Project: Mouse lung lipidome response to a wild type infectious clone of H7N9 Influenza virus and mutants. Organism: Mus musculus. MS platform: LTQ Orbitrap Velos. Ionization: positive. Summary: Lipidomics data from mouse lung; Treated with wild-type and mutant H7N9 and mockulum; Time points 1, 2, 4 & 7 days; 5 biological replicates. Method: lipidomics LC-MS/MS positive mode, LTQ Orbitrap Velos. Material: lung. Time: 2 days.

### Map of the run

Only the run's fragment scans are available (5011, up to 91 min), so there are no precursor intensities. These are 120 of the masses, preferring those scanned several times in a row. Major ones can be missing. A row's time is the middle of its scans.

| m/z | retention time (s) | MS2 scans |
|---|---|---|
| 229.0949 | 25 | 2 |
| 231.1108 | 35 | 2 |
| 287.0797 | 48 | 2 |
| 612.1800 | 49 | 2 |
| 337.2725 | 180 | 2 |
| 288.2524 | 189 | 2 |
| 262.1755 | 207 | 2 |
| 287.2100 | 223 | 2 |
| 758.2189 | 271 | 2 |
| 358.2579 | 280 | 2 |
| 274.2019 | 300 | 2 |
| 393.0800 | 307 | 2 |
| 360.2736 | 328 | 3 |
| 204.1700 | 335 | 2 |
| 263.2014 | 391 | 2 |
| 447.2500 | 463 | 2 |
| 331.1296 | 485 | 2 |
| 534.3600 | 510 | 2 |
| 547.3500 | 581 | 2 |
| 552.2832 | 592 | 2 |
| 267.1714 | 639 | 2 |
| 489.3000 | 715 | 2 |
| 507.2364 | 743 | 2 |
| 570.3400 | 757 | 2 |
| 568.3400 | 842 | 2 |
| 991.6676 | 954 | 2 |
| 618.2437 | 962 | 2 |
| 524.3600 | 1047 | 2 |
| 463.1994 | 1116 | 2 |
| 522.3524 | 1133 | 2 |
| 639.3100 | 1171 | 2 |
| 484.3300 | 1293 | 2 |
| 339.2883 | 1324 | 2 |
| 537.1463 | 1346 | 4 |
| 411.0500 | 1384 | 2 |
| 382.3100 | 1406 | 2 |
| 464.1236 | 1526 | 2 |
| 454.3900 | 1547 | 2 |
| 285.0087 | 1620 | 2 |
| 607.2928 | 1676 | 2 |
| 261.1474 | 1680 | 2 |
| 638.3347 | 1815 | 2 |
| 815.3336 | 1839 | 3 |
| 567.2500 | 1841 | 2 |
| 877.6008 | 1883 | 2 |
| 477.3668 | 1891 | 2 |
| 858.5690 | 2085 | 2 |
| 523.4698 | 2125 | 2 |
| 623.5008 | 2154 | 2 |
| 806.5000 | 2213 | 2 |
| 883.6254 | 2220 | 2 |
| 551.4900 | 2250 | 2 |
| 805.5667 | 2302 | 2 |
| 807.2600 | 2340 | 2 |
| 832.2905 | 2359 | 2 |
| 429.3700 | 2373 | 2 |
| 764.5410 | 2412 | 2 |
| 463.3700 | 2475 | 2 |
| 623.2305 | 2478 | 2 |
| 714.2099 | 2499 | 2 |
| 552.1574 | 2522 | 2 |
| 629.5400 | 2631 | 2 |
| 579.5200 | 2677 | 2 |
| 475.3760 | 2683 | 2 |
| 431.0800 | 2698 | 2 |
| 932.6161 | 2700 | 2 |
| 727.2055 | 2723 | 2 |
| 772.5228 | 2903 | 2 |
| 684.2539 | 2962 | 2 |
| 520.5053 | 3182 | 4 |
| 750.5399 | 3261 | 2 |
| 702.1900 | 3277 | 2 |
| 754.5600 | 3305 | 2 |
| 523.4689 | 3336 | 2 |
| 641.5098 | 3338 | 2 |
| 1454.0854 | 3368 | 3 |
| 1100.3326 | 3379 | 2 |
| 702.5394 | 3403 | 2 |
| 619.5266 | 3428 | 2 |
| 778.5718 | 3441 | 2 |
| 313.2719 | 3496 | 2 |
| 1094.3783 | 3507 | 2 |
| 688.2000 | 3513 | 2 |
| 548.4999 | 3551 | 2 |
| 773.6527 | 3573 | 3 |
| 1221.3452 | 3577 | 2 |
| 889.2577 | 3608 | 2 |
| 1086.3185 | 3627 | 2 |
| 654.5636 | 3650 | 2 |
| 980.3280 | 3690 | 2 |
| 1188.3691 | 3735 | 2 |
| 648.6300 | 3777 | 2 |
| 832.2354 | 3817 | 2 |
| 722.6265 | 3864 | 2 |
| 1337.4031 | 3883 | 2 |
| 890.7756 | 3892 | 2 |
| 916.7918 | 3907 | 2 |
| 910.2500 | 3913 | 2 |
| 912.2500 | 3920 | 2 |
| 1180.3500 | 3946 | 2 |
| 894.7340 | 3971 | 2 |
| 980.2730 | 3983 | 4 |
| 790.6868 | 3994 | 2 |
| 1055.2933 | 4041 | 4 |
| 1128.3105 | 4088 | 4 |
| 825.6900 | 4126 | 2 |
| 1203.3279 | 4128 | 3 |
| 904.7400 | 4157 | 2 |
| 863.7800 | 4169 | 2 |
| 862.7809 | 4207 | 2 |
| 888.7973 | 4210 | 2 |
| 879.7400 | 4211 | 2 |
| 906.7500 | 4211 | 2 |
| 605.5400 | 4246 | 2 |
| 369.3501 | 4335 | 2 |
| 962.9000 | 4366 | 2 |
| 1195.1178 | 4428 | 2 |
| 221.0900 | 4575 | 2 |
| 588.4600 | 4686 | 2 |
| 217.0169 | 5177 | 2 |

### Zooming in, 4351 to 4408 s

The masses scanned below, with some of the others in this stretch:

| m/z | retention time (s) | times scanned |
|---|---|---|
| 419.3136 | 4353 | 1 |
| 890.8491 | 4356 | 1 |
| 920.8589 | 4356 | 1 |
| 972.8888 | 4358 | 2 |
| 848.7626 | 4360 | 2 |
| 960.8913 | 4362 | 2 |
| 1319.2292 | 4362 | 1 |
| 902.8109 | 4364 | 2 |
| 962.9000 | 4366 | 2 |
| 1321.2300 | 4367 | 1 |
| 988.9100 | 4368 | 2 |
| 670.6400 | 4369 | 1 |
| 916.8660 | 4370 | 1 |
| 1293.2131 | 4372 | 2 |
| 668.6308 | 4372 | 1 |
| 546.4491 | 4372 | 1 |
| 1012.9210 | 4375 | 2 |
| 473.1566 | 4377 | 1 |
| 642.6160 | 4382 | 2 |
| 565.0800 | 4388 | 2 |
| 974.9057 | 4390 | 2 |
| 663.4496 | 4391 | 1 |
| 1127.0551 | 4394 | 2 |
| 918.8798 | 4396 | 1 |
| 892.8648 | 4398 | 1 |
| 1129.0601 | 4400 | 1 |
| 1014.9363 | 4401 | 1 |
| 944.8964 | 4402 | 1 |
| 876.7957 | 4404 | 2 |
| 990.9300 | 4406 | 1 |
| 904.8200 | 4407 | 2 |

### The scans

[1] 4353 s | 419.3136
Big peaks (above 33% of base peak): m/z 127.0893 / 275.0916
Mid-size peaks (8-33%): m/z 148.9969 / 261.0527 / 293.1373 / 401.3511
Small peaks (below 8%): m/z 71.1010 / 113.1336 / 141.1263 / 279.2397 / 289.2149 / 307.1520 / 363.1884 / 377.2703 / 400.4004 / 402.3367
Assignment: Best ion formula, uncertain: C26H43O4+. Some main peaks are unassigned, so the spectrum may be mixed.

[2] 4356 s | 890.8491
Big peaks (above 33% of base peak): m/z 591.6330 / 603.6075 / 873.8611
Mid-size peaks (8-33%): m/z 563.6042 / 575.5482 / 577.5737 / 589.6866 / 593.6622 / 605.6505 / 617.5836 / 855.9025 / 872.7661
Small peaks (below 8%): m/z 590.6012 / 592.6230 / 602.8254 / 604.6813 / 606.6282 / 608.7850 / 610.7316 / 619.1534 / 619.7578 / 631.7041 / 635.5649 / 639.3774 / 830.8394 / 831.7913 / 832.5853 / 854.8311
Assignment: Best ion formula, uncertain: C57H112NO5+.

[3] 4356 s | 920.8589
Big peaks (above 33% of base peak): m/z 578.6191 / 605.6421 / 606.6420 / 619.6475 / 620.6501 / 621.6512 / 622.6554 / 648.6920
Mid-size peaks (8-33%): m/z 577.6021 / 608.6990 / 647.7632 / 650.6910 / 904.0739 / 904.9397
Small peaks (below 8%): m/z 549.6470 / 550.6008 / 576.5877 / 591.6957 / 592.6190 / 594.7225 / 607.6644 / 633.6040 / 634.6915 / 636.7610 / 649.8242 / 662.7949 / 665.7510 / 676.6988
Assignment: Best ion formula, uncertain: C58H114NO6+.

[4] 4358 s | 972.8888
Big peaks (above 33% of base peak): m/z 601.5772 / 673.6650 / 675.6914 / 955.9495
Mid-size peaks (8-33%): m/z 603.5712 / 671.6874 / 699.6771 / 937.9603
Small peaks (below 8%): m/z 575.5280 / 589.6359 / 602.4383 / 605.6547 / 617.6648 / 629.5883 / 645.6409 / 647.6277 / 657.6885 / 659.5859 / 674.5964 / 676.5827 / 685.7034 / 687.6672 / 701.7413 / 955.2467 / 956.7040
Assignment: Best ion formula, uncertain: C62H118NO6+. A better scan would help confirm this.

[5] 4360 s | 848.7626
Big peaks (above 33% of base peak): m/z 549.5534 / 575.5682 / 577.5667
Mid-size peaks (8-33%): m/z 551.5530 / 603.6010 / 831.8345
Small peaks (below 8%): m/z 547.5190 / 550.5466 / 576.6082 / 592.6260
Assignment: Ion formula C53H102NO6+; adduct and structure open. A better scan would help confirm this.

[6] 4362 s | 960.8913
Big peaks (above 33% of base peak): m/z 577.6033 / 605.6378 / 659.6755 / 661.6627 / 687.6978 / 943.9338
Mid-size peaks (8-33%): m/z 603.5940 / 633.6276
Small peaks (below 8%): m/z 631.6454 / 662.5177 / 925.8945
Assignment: Best ion formula, uncertain: C61H118NO6+.

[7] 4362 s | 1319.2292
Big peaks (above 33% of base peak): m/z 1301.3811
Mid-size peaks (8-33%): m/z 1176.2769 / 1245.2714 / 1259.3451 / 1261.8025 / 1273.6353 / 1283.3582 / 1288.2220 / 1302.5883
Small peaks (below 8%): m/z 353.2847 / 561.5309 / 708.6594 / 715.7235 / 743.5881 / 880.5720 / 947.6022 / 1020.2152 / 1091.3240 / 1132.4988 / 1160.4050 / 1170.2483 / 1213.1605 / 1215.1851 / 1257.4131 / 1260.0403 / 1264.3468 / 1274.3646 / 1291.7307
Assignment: Best ion formula, uncertain: C90H160NO4+. This ion alone may not settle the call.

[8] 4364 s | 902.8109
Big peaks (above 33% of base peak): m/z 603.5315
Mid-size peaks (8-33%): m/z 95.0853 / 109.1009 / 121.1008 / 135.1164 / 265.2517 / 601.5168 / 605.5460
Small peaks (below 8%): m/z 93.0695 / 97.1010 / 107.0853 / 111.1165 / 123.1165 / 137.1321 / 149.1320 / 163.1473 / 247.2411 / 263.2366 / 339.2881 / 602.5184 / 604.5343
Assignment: Assigned ions: 605.5460 C39H73O4+, 603.5315 C39H71O4+, 601.5168 C39H69O4+, 265.2517 C18H33O+, 109.1009 C8H13+, 95.0853 C7H11+. Level 3: TG 54:3 | C57H104O6 | [M+NH4]+. Sum composition; the individual chains are not resolved.

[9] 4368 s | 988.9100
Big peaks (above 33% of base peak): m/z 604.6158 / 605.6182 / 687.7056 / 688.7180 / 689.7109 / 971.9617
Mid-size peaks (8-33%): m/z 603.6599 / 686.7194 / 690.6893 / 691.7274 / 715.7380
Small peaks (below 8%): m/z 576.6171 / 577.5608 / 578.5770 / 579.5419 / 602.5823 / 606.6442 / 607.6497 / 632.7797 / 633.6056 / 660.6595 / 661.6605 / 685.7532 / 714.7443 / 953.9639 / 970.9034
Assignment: Best ion formula, uncertain: C63H120NO6+. What was isolated is the M+2 isotope of that ion.

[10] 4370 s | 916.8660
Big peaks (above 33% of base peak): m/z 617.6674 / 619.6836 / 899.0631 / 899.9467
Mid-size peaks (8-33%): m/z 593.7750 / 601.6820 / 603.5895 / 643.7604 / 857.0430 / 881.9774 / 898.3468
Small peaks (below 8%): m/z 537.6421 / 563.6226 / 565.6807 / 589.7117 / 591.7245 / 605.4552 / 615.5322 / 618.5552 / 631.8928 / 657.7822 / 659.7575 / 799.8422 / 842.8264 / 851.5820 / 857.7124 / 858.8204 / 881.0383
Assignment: Best ion formula, uncertain: C59H114NO5+. A better scan would help confirm this.

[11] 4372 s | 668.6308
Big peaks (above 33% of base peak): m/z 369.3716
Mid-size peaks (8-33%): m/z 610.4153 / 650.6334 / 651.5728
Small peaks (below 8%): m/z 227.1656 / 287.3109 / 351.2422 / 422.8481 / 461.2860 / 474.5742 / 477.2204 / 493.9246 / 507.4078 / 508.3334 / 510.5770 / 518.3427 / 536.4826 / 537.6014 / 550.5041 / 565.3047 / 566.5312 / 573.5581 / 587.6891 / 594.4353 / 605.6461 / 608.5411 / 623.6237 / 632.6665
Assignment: Best ion formula, uncertain: C45H82NO2+.

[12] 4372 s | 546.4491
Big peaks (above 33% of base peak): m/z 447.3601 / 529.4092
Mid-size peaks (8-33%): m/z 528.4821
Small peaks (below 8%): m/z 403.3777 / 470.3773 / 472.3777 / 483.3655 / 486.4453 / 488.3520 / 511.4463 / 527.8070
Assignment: Best ion formula, uncertain: C34H60NO4+.

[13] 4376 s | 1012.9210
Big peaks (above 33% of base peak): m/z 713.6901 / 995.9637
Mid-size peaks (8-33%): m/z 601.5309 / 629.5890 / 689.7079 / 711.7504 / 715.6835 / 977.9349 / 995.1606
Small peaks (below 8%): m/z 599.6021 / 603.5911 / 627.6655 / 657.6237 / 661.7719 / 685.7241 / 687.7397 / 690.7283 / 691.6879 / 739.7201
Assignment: Best ion formula, uncertain: C65H122NO6+.

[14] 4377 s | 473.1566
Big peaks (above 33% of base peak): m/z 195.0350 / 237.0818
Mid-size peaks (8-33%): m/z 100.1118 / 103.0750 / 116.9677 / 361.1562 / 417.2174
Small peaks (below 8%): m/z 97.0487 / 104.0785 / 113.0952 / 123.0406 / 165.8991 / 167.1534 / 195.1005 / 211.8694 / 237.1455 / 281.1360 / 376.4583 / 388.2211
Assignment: Low-mass fragments fit 103.0750 C5H11O2+, 100.1118 C6H14N+. No formula scored well. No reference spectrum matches.

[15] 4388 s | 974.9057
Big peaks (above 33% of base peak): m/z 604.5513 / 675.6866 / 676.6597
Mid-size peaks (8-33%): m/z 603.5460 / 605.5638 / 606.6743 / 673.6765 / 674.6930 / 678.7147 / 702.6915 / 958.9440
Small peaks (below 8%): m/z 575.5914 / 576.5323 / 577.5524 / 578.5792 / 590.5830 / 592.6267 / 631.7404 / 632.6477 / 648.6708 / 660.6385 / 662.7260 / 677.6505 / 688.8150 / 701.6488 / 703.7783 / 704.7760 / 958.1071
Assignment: Best ion formula, uncertain: C62H120NO6+. Class: Glycerolipids.

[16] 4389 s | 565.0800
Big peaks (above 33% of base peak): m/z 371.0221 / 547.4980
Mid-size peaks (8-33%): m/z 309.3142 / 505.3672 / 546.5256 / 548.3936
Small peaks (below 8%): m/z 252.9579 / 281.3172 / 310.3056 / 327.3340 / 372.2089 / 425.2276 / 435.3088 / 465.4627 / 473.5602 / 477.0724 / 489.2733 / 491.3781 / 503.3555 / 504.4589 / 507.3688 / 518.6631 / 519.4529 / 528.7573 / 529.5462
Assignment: Best ion formula, uncertain: C16H27N2O16P2+.

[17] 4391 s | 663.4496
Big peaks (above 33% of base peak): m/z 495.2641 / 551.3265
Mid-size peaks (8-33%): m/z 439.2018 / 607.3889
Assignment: Precursor loses C4H8 to 607.3889. Assigned product ions: 551.3265 C34H48O4P+, 495.2641 C30H40O4P+. [M+H]+ of C42H63O4P, probably Tris(2,4-di-tert-butylphenyl)phosphate, CC(C)(C)c1ccc(OP(=O)(Oc2ccc(C(C)(C)C)cc2C(C)(C)C)Oc2ccc(C(C)(C)C)cc2C(C)(C)C)c(C(C)(C)C)c1.
Candidates for C42H63O4P [M+H]+, with the chance of each: 80% Tris(2,4-di-tert-butylphenyl)phosphate, CC(C)(C)c1ccc(OP(=O)(Oc2ccc(C(C)(C)C)cc2C(C)(C)C)Oc2ccc(C(C)(C)C)cc2C(C)(C)C)c(C(C)(C)C)c1; 4% tris(3,5-ditert-butylphenyl) phosphate, CC(C)(C)c1cc(OP(=O)(Oc2cc(C(C)(C)C)cc(C(C)(C)C)c2)Oc2cc(C(C)(C)C)cc(C(C)(C)C)c2)cc(C(C)(C)C)c1; 16% not listed

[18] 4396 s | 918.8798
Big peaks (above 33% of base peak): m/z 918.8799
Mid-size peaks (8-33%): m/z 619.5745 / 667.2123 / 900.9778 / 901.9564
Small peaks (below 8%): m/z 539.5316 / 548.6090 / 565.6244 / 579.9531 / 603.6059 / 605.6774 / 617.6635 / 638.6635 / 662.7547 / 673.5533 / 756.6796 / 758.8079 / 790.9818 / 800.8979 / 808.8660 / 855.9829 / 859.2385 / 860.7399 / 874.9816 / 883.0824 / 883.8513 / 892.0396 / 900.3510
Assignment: Best ion formula, uncertain: C59H116NO5+. A better scan would help confirm this.

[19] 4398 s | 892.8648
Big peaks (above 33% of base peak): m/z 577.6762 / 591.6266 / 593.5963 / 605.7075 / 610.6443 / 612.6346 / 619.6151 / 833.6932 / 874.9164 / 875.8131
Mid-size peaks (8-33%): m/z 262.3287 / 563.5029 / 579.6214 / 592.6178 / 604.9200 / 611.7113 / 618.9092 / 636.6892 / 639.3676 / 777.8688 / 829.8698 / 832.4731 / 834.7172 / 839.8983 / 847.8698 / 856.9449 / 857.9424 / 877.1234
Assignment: Best ion formula, uncertain: C57H114NO5+.

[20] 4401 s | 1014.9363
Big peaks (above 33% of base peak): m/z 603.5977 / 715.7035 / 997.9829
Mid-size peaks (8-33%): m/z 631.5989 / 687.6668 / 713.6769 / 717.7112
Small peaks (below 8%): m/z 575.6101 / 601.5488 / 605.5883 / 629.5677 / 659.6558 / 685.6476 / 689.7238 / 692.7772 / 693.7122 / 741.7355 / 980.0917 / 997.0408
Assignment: Peaks explained: 717.7112 C48H93O3+, 713.6769 C48H89O3+, 631.5989 C42H79O3+, 629.5677 C38H77O6+. Best ion formula, uncertain: C65H124NO6+.

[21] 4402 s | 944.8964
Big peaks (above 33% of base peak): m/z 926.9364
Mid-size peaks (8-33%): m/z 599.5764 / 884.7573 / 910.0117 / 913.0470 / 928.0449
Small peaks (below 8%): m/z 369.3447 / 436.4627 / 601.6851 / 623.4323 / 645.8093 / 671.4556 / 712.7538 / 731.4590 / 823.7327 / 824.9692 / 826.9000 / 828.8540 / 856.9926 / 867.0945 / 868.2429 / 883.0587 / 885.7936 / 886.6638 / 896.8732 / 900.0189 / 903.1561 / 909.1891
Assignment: Best ion formula, uncertain: C61H118NO5+. A better scan would help confirm this.

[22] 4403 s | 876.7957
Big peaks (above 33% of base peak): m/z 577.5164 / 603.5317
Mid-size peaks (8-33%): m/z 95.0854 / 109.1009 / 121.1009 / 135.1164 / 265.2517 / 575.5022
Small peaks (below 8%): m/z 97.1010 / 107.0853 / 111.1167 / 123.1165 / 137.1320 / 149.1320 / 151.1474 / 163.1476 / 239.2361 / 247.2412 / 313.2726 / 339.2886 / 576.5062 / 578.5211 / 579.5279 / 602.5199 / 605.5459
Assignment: Fragment formulas: 603.5317 C39H71O4+, 577.5164 C37H69O4+, 265.2517 C18H33O+. triacylglycerol; TG 52:2; C55H102O6; [M+NH4]+.

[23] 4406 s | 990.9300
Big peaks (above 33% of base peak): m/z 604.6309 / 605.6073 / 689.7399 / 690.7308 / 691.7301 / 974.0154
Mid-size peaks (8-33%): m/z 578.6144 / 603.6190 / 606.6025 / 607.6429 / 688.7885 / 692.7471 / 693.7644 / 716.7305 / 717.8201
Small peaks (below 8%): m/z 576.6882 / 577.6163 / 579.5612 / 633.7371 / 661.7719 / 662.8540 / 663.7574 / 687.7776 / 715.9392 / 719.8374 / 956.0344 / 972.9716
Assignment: Best ion formula, uncertain: C63H122NO6+. What was isolated is the M+2 isotope of that ion.

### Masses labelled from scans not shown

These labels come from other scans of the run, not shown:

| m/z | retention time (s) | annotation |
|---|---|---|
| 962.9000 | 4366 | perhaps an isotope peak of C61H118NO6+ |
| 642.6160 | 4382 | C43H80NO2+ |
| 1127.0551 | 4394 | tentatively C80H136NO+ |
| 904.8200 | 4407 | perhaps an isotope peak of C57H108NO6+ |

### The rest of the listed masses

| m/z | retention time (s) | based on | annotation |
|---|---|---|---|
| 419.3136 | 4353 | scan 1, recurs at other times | tentatively C26H43O4+ (the spectrum may be mixed) (perhaps background, or a peak's tail) |
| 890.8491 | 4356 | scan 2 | tentatively C57H112NO5+ |
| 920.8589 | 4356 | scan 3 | tentatively C58H114NO6+ |
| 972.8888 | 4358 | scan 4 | tentatively C62H118NO6+ |
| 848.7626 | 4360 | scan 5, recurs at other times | probably C53H102NO6+ (perhaps background, or a peak's tail) |
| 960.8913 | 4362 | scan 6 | tentatively C61H118NO6+ |
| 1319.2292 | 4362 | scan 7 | tentatively C90H160NO4+ |
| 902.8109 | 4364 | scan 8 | TG 54:3, C57H104O6 [M+NH4]+ |
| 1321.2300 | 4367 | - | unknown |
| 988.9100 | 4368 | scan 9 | perhaps an isotope peak of C63H120NO6+ |
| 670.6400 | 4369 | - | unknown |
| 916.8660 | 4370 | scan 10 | tentatively C59H114NO5+ |
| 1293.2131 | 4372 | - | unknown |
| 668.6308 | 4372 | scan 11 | tentatively C45H82NO2+ |
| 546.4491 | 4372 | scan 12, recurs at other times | tentatively C34H60NO4+ (perhaps background, or a peak's tail) |
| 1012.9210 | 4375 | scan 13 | tentatively C65H122NO6+ |
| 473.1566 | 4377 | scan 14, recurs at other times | unknown (perhaps background, or a peak's tail) |
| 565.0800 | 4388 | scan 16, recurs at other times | tentatively C16H27N2O16P2+ (perhaps background, or a peak's tail) |
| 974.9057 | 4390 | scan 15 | tentatively C62H120NO6+ |
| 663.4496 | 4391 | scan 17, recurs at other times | likely Tris(2,4-di-tert-butylphenyl)phosphate, C42H63O4P [M+H]+, usually a lab contaminant (perhaps background, or a peak's tail) |
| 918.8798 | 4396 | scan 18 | tentatively C59H116NO5+ |
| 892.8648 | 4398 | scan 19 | tentatively C57H114NO5+ |
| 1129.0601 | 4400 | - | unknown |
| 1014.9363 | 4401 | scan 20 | tentatively C65H124NO6+ |
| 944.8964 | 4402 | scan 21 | tentatively C61H118NO5+ |
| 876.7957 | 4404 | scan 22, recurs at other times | TG 52:2, C55H102O6 [M+NH4]+ (perhaps background, or a peak's tail) |
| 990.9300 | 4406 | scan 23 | perhaps an isotope peak of C63H122NO6+ |